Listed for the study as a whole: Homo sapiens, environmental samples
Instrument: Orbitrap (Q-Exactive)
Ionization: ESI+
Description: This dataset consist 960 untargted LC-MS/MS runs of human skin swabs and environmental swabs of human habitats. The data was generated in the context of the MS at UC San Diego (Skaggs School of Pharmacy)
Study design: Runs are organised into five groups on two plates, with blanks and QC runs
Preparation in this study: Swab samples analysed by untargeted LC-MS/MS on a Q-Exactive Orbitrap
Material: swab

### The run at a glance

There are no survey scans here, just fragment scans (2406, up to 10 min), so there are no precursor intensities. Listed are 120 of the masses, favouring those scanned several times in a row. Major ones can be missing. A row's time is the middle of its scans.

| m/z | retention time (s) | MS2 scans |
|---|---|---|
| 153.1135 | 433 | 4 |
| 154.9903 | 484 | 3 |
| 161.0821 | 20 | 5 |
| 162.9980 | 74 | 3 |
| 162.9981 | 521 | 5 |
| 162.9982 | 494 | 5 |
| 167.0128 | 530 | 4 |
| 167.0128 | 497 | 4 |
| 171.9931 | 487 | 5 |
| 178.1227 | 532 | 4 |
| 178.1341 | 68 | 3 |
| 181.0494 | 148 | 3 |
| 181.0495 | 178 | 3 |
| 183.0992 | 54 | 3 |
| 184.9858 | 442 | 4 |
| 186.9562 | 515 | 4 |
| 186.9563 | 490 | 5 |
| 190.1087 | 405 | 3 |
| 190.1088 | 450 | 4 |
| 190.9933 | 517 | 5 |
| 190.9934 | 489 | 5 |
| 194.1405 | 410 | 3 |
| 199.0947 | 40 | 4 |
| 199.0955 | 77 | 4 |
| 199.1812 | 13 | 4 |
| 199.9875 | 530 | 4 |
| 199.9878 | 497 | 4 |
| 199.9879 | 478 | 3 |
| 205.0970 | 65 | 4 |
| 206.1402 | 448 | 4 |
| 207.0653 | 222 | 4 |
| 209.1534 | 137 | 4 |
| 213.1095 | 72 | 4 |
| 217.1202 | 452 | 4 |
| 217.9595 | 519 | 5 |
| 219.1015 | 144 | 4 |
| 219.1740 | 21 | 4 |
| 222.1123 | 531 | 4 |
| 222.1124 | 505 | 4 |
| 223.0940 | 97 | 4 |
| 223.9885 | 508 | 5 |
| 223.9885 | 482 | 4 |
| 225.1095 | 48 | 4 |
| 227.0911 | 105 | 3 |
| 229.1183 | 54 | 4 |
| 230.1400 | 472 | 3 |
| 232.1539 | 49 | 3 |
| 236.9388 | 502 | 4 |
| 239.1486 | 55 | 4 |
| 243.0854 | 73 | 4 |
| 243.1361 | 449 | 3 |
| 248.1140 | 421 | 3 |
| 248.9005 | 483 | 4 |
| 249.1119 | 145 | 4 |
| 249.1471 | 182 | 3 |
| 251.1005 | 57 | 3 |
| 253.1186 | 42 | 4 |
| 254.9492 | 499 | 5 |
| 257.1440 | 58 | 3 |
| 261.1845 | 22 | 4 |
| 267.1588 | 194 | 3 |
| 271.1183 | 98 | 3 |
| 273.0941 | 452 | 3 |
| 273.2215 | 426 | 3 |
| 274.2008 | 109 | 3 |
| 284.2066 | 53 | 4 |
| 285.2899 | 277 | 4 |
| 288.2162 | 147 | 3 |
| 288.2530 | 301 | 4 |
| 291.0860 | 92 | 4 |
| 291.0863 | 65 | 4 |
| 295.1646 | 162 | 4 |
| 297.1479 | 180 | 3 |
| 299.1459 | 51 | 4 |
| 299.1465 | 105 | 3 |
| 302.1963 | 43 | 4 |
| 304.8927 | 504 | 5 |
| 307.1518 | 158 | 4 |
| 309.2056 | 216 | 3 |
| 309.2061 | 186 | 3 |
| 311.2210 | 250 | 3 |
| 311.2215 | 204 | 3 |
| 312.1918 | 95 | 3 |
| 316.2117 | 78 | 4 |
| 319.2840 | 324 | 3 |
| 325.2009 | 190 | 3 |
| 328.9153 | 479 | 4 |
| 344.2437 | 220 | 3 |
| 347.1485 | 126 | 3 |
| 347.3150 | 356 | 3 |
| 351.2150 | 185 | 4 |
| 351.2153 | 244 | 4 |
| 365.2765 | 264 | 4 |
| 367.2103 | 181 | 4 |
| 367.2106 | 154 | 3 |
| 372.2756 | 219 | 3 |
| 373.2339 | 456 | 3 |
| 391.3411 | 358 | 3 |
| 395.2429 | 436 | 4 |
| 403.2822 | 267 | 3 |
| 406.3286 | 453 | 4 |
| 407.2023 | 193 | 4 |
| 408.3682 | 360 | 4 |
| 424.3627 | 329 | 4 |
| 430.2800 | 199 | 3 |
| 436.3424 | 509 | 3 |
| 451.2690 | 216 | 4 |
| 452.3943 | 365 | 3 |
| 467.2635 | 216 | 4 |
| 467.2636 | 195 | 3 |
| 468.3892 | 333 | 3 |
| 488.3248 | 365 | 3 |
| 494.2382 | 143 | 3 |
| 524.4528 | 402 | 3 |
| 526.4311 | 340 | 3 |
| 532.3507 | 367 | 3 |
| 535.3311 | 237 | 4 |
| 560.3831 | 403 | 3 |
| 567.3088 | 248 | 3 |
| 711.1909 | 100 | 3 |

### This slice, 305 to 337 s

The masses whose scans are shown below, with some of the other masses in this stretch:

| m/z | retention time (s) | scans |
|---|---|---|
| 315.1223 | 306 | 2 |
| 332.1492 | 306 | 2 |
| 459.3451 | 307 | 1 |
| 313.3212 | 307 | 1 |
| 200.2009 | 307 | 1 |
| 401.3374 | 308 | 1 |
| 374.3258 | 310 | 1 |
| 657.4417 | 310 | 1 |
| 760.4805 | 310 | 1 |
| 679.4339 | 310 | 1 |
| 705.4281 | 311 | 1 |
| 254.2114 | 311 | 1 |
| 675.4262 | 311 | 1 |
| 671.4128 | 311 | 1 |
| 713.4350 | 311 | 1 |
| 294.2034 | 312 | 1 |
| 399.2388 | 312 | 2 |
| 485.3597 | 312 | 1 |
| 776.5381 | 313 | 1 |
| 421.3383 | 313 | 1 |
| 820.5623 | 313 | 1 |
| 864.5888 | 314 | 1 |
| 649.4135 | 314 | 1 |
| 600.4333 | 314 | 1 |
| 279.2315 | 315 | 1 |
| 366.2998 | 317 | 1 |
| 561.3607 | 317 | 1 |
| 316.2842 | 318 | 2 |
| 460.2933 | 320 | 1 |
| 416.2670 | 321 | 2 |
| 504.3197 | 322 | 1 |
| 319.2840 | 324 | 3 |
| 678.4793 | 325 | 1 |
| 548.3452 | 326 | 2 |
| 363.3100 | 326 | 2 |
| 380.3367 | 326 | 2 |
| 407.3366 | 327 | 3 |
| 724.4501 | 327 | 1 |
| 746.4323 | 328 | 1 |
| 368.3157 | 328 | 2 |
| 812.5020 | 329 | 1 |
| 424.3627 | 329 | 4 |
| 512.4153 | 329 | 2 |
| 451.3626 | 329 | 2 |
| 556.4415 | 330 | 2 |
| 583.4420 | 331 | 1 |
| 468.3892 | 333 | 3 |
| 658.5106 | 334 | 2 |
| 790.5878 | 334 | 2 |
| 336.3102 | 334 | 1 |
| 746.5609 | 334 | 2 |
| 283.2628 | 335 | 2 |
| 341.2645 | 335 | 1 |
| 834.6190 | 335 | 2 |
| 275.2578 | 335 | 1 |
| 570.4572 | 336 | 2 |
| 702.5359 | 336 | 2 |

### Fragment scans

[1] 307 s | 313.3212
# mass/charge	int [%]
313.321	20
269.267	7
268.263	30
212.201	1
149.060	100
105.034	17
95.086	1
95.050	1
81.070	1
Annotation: Best ion formula, uncertain: C19H41N2O+. Much of the strong signal is not assigned to this ion.

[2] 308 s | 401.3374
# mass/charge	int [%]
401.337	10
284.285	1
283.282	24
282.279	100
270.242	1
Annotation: Tentatively CCCCCCCCCCCCCCCC(=O)NCCN(CCO)CC(=O)O or a related isomer (C22H44N2O4, [M+H]+). Estimated probability 0.63. Likely class: Carboxylic acids and derivatives.
Annotated peaks:
  282.279 C18H36NO+ loss of C4H9NO3
  401.337 C22H45N2O4+ precursor

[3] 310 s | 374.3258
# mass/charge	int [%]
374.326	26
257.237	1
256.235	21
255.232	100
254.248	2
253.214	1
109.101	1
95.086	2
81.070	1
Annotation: Likely bis(2-hydroxyethyl)-methyl-(2-tetradecanoyloxyethyl)azanium, CCCCCCCCCCCCCC(=O)OCC[N+](C)(CCO)CCO or a close isomer (C21H44NO4, [M]+). Estimated probability 0.73.
Annotated peaks:
  255.232 C16H31O2+ loss of C5H13NO2
  374.326 C21H44NO4+ precursor

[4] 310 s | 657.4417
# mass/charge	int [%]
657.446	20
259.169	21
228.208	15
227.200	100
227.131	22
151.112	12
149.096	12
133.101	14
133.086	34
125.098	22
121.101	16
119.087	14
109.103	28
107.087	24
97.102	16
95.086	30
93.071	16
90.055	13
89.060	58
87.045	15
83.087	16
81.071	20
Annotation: Tentatively CCCCCCCCCC(=O)OCCOCCOCCOCCOCCOCCOCCOCCOCCOCCOCCO (C32H64O13, [M+H]+). A better scan would help confirm this. Estimated probability 0.66.
Ranked candidates for C32H64O13 [M+H]+:
  CCCCCCCCCC(=O)OCCOCCOCCOCCOCCOCCOCCOCCOCCOCCOCCO: 66%
  other: 34%
Annotated peaks:
  81.071 C6H9+
  87.045 C4H7O2+
  89.060 C4H9O2+
  95.086 C7H11+
  97.102 C7H13+
  121.101 C9H13+
  133.086 C6H13O3+
  133.101 C10H13+
  149.096 C10H13O+
  151.112 C10H15O+
  227.200 C14H27O2+
  259.169 C17H23O2+
  657.446 C32H65O13+ precursor

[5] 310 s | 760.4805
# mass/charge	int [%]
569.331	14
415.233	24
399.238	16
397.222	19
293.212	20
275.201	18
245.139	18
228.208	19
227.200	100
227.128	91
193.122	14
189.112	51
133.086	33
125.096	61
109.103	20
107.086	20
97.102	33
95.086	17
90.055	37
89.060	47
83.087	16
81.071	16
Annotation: Best ion formula, uncertain: C39H70NO13+. A better scan would help confirm this. Estimated probability 0.66.
Annotated peaks:
  81.071 C6H9+
  89.060 C4H9O2+
  95.086 C7H11+
  97.102 C7H13+
  107.086 C8H11+
  125.096 C8H13O+
  133.086 C6H13O3+
  189.112 C9H17O4+
  193.122 C12H17O2+
  227.128 C12H19O4+
  227.200 C14H27O2+
  245.139 C12H21O5+
  275.201 C18H27O2+
  293.212 C18H29O3+
  397.222 C21H33O7+
  399.238 C21H35O7+
  415.233 C21H35O8+
  569.331 C30H49O10+ loss of C9H21NO3

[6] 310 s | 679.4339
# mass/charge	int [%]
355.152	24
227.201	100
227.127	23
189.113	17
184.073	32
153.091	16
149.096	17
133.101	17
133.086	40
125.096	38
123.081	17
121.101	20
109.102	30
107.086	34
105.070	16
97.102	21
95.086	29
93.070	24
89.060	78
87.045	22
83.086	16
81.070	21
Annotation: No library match. No formula scored well. Small ions: 149.096 C10H13O+, 133.101 C10H13+, 133.086 C6H13O3+, 125.096 C8H13O+, 123.081 C8H11O+, 121.101 C9H13+, 109.102 C8H13+, 107.086 C8H11+, 105.070 C8H9+, 97.102 C7H13+, 95.086 C7H11+, 93.070 C7H9+, 89.060 C4H9O2+, 87.045 C4H7O2+, 83.086 C6H11+, 81.070 C6H9+. Often a marker: 133.086 (polyethylene glycol unit), 89.060 (polyethylene glycol unit); isomers are possible.

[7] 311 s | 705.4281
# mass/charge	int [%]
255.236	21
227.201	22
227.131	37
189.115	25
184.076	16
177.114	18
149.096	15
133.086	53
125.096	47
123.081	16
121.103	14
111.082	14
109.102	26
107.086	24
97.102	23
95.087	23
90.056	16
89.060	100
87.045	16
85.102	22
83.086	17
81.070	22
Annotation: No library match. No formula scored well. Small ions: 149.096 C10H13O+, 133.086 C6H13O3+, 125.096 C8H13O+, 123.081 C8H11O+, 109.102 C8H13+, 107.086 C8H11+, 97.102 C7H13+, 89.060 C4H9O2+, 87.045 C4H7O2+, 85.102 C6H13+, 83.086 C6H11+, 81.070 C6H9+. Often a marker: 133.086 (polyethylene glycol unit), 89.060 (polyethylene glycol unit); isomers are possible.

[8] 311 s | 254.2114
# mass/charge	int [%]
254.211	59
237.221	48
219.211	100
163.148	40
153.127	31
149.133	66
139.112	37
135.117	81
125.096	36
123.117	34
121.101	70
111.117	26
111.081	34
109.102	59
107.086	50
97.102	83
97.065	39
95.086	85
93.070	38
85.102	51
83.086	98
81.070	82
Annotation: Best ion formula, uncertain: C15H28NO2+. Estimated probability 0.90.
Annotated peaks:
  81.070 C6H9+ loss of C9H19NO2
  83.086 C6H11+ loss of C9H17NO2
  85.102 C6H13+ loss of C9H15NO2
  93.070 C7H9+ loss of C8H19NO2
  95.086 C7H11+ loss of C8H17NO2
  97.065 C6H9O+ loss of C9H19NO
  97.102 C7H13+ loss of C8H15NO2
  107.086 C8H11+ loss of C7H17NO2
  109.102 C8H13+ loss of C7H15NO2
  111.081 C7H11O+ loss of C8H17NO
  111.117 C8H15+ loss of C7H13NO2
  121.101 C9H13+ loss of C6H15NO2
  123.117 C9H15+ loss of C6H13NO2
  125.096 C8H13O+ loss of C7H15NO
  135.117 C10H15+ loss of C5H13NO2
  139.112 C9H15O+ loss of C6H13NO
  149.133 C11H17+ loss of C4H11NO2
  153.127 C10H17O+ loss of C5H11NO
  163.148 C12H19+ loss of C3H9NO2
  254.211 C15H28NO2+ precursor

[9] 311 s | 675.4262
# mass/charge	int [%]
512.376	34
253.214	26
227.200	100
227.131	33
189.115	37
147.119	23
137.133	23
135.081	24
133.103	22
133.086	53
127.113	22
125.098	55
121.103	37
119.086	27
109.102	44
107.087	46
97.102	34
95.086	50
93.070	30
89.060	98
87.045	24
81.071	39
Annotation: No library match. No formula scored well. Small ions: 137.133 C10H17+, 135.081 C9H11O+, 133.086 C6H13O3+, 119.086 C9H11+, 109.102 C8H13+, 97.102 C7H13+, 95.086 C7H11+, 93.070 C7H9+, 89.060 C4H9O2+, 81.071 C6H9+. Often a marker: 133.086 (polyethylene glycol unit), 89.060 (polyethylene glycol unit); isomers are possible.

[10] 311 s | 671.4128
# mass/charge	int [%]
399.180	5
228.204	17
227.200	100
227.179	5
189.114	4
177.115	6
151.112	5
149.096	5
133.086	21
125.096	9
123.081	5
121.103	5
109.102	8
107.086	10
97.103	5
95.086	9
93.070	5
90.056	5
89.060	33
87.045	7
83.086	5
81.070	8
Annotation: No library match. No formula scored well. Small ions: 151.112 C10H15O+, 133.086 C6H13O3+, 125.096 C8H13O+, 109.102 C8H13+, 107.086 C8H11+, 95.086 C7H11+, 93.070 C7H9+, 89.060 C4H9O2+, 87.045 C4H7O2+, 83.086 C6H11+, 81.070 C6H9+. Often a marker: 133.086 (polyethylene glycol unit), 89.060 (polyethylene glycol unit); isomers are possible.

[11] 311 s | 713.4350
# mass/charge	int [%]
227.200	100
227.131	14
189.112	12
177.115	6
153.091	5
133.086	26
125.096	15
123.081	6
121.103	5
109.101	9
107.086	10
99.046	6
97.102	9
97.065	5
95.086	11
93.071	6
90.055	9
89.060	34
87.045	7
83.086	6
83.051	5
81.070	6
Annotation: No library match. No formula scored well. Small ions: 133.086 C6H13O3+, 125.096 C8H13O+, 123.081 C8H11O+, 109.101 C8H13+, 107.086 C8H11+, 97.102 C7H13+, 95.086 C7H11+, 90.055 C3H8NO2+, 89.060 C4H9O2+, 87.045 C4H7O2+, 83.086 C6H11+, 81.070 C6H9+. Often a marker: 133.086 (polyethylene glycol unit), 89.060 (polyethylene glycol unit); isomers are possible.

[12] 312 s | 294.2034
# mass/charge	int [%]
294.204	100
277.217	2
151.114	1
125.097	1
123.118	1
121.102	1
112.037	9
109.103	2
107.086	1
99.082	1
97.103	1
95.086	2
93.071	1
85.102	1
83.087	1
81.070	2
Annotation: The ion is C15H29NNaO3+. This ion alone may not settle the call. Estimated probability 0.92.
Annotated peaks:
  81.070 C6H9+
  85.102 C6H13+
  95.086 C7H11+ loss of C8H18NNaO3
  107.086 C8H11+
  112.037 C3H7NNaO2+ loss of C12H22O
  294.204 C15H29NNaO3+ precursor

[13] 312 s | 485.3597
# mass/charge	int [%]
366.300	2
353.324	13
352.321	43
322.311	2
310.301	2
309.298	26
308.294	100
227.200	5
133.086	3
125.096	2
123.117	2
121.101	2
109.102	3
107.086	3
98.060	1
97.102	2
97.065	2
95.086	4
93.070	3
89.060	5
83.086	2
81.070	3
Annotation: Best ion formula, uncertain: C26H49N2O6+. Estimated probability 0.66.
Ranked candidates for C26H48N2O6 [M+H]+:
  CCCCCCCCC=CCCCCCCCC(=O)N(CCO)CCN(CC(=O)O)CC(=O)O: 19%
  CCCCCCCCC=CCCCCCCCC(=O)NCCN(CCOCC(=O)O)CC(=O)O: 5%
  other: 76%
Annotated peaks:
  227.200 C14H27O2+
  308.294 C20H38NO+ loss of C6H11NO5
  352.321 C22H42NO2+ loss of C4H7NO4

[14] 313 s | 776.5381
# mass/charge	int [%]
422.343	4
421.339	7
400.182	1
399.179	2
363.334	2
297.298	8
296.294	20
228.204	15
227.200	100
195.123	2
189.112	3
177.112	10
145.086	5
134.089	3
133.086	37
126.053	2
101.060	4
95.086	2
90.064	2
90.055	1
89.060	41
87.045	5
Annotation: Best ion formula, uncertain: C37H78NO15+. Estimated probability 0.66.
Annotated peaks:
  87.045 C4H7O2+
  89.060 C4H9O2+
  101.060 C5H9O2+
  133.086 C6H13O3+
  145.086 C7H13O3+
  177.112 C8H17O4+
  227.200 C14H27O2+
  296.294 C19H38NO+

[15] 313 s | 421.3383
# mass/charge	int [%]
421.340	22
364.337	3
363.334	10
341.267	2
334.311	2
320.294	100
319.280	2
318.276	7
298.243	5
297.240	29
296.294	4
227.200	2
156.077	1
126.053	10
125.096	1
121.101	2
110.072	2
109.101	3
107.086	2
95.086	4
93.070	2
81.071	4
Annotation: Best ion formula, uncertain: C23H46N2NaO3+. A better scan would help confirm this. Estimated probability 0.69.
Ranked candidates for C23H46N2O3 [M+Na]+:
  pendecamaine, CCCCCCCCCCCCCCCC(=O)NCCC[N+](C)(C)CC(=O)[O-]: 33%
  CCCCCCCCC(CCCCCC)C([O-])=NCCC[N+](C)(C)CC(=O)O: 5%
  other: 62%
Annotated peaks:
  126.053 C4H9NNaO2+
  296.294 C19H38NO+ loss of C4H8NNaO2
  297.240 C16H34NaO3+ loss of C7H12N2
  318.276 C19H37NNaO+ loss of C4H9NO2
  320.294 C21H38NO+
  363.334 C21H44N2NaO+ loss of C2H2O2
  421.340 C23H46N2NaO3+ precursor

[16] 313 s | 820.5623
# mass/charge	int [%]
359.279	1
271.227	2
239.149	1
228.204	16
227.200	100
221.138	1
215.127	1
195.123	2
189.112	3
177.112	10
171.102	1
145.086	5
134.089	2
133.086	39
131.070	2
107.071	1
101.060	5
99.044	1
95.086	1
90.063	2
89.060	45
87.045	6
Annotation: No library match. No formula scored well. Small ions: 145.086 C7H13O3+, 133.086 C6H13O3+, 101.060 C5H9O2+, 89.060 C4H9O2+, 87.045 C4H7O2+. Often a marker: 133.086 (polyethylene glycol unit), 89.060 (polyethylene glycol unit); isomers are possible.

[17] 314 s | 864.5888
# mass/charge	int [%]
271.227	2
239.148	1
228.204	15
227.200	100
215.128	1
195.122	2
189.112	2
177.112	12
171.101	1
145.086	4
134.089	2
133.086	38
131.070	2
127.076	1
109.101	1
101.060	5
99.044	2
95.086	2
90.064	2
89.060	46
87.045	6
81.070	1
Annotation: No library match. No formula scored well. Small ions: 133.086 C6H13O3+, 89.060 C4H9O2+, 87.045 C4H7O2+. Often a marker: 133.086 (polyethylene glycol unit), 89.060 (polyethylene glycol unit); isomers are possible.

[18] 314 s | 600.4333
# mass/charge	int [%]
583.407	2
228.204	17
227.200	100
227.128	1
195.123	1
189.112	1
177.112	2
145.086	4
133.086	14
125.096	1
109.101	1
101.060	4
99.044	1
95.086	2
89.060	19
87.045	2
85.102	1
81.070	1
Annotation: Ion C29H62NO11+, likely [M+NH4]+ of C29H58O11; structure open. Estimated probability 0.98.
Ranked candidates for C29H58O11 [M+NH4]+:
  CCCCCCCCCCCC(=O)OCCOCCOCCOCCOCC(O)COCCOCCOCCO (in silico): 5%
  CCCCCCCCCCCC(=O)OCCOCC(O)COCCOCCOCCOCCOCCOCCO (in silico): 4%
  CCCCCCCCCCCC(=O)OCCOCCOCCOCCOCCOCCOCCOCC(O)CO (in silico): 3%
  CCCCCCCCCCCC(=O)OCCOCCOCCOCC(O)COCCOCCOCCOCCO (in silico): 3%
  other: 85%
Annotated peaks:
  89.060 C4H9O2+
  133.086 C6H13O3+
  227.200 C14H27O2+

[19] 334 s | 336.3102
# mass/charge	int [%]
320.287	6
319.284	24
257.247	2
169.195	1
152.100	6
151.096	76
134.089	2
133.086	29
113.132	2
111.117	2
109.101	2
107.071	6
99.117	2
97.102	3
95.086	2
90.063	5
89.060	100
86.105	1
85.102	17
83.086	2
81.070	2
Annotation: Likely Triethylene Glycol Monododecyl Ether, CCCCCCCCCCCCOCCOCCOCCO or a close isomer (C18H38O4, [M+NH4]+). Estimated probability 0.72. Likely class: Organooxygen compounds.
Annotated peaks:
  85.102 C6H13+
  107.071 C4H11O3+
  151.096 C6H15O4+ loss of C12H27N
  319.284 C18H39O4+ loss of NH3

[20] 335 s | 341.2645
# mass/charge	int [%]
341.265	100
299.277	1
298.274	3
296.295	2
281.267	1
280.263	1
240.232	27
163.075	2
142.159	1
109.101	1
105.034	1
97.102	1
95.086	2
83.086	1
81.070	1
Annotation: Elutes with scan 19, and together they fit one molecule, C18H38O4, as [M+NH4]+ there and [M+Na]+ here. That would make the ion C18H38NaO4+.

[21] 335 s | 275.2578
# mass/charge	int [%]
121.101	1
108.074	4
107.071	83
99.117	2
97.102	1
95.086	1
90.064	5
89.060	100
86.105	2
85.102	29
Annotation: Likely 2-(2-dodecoxyethoxy)ethanol, CCCCCCCCCCCCOCCOCCO or a close isomer (C16H34O3, [M+H]+). Estimated probability 0.76. Likely class: Organooxygen compounds.
Annotated peaks:
  85.102 C6H13+ loss of C10H22O3
  107.071 C4H11O3+ loss of C12H24

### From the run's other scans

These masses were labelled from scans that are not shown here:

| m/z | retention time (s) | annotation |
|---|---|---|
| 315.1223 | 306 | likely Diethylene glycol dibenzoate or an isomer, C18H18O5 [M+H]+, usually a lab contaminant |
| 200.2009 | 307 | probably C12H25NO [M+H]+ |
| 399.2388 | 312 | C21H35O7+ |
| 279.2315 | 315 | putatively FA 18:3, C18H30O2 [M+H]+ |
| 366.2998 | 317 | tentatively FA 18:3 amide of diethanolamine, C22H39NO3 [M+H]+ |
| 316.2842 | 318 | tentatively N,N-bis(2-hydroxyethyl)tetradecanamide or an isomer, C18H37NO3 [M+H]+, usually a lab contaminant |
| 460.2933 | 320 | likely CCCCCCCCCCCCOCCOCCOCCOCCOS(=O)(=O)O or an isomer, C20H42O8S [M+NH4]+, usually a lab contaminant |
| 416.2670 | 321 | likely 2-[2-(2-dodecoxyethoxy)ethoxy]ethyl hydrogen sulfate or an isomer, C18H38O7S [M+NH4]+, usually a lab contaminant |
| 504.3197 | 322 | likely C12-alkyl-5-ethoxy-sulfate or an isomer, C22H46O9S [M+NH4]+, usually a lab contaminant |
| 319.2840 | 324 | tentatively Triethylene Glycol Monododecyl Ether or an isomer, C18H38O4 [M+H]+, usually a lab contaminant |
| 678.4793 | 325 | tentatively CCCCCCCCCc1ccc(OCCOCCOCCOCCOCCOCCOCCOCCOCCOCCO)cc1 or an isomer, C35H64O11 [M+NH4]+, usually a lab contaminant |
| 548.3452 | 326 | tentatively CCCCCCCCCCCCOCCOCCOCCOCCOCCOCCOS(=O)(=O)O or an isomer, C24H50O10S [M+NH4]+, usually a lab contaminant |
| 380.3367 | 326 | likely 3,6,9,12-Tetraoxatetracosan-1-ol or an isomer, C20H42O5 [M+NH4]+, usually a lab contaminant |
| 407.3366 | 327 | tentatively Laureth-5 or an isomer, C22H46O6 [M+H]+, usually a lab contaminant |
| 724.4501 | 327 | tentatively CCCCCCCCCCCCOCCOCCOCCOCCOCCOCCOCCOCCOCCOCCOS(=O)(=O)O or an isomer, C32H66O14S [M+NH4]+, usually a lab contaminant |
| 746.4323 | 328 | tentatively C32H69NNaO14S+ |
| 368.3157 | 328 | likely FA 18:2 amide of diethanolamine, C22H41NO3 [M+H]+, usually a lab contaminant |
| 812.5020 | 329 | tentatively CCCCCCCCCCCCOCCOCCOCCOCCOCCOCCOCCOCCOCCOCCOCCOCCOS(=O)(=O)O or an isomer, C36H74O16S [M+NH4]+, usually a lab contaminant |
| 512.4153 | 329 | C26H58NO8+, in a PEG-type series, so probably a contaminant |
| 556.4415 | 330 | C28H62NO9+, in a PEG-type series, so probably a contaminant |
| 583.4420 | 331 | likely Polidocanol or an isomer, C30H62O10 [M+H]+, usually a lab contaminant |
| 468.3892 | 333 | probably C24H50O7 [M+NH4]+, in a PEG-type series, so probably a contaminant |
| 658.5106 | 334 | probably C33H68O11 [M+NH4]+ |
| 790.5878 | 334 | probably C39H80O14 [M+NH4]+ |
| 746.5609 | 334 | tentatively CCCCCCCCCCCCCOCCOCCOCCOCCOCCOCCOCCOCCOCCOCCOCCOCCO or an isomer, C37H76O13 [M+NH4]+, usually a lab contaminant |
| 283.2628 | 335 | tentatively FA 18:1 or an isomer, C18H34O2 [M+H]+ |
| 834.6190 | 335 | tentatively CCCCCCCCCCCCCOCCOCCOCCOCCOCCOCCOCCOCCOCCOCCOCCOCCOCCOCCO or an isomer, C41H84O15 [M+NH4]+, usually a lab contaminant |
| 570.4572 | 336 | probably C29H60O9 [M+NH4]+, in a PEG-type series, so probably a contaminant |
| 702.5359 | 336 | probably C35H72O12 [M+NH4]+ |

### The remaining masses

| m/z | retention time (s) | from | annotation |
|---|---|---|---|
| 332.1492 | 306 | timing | probably [M+NH4]+ of the molecule that gives 315.1223 (likely Diethylene glycol dibenzoate or an isomer), usually a lab contaminant |
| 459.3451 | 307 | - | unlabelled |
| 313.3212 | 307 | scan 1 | tentatively C19H41N2O+ (the spectrum may be mixed) |
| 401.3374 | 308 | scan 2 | tentatively CCCCCCCCCCCCCCCC(=O)NCCN(CCO)CC(=O)O or an isomer, C22H44N2O4 [M+H]+, usually a lab contaminant |
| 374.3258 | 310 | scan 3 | likely bis(2-hydroxyethyl)-methyl-(2-tetradecanoyloxyethyl)azanium or an isomer, C21H44NO4 [M]+, usually a lab contaminant |
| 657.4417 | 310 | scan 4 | tentatively CCCCCCCCCC(=O)OCCOCCOCCOCCOCCOCCOCCOCCOCCOCCOCCO, C32H64O13 [M+H]+, usually a lab contaminant |
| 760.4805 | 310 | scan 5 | tentatively C39H70NO13+ |
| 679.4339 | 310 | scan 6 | unlabelled |
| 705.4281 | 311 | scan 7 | unlabelled |
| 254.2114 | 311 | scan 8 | tentatively C15H28NO2+ |
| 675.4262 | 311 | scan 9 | unlabelled |
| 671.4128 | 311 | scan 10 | unlabelled |
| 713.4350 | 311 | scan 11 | unlabelled |
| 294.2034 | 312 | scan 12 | probably C15H29NNaO3+ |
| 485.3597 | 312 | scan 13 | tentatively C26H49N2O6+ |
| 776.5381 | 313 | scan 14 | tentatively C37H78NO15+ |
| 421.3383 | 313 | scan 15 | tentatively C23H46N2NaO3+ |
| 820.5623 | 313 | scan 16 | unlabelled |
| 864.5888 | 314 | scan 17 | unlabelled |
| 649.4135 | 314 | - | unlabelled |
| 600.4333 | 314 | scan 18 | probably C29H58O11 [M+NH4]+ |
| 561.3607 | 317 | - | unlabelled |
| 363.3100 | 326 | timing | probably [M+H]+ of the molecule that gives 380.3367 (likely 3,6,9,12-Tetraoxatetracosan-1-ol or an isomer), usually a lab contaminant |
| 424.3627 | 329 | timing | probably [M+NH4]+ of the molecule that gives 407.3366 (tentatively Laureth-5 or an isomer), usually a lab contaminant |
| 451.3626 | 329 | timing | probably [M+H]+ of the molecule that gives 468.3892 (C24H50O7), in a PEG-type series, so probably a contaminant |
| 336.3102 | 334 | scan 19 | likely Triethylene Glycol Monododecyl Ether or an isomer, C18H38O4 [M+NH4]+, usually a lab contaminant |
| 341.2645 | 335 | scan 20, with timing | probably [M+Na]+ of the molecule that gives 336.3102 (likely Triethylene Glycol Monododecyl Ether or an isomer), usually a lab contaminant |
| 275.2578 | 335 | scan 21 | likely 2-(2-dodecoxyethoxy)ethanol or an isomer, C16H34O3 [M+H]+, usually a lab contaminant |

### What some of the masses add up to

- At 306 s, 2 masses probably come from one molecule, likely Diethylene glycol dibenzoate or an isomer (C18H18O5), usually a lab contaminant: 315.1223 [M+H]+ and 332.1492 [M+NH4]+.
- At 326 s, 2 masses probably come from one molecule, likely 3,6,9,12-Tetraoxatetracosan-1-ol or an isomer (C20H42O5), usually a lab contaminant: 380.3367 [M+NH4]+ and 363.3100 [M+H]+.
- At 327 s, 2 masses probably come from one molecule, tentatively Laureth-5 or an isomer (C22H46O6), usually a lab contaminant: 407.3366 [M+H]+ and 424.3627 [M+NH4]+.
- At 333 s, 2 masses probably come from one molecule, C24H50O7, in a PEG-type series, so probably a contaminant: 468.3892 [M+NH4]+ and 451.3626 [M+H]+.
- At 334 s, 2 masses probably come from one molecule, likely Triethylene Glycol Monododecyl Ether or an isomer (C18H38O4), usually a lab contaminant: 336.3102 [M+NH4]+ and 341.2645 [M+Na]+.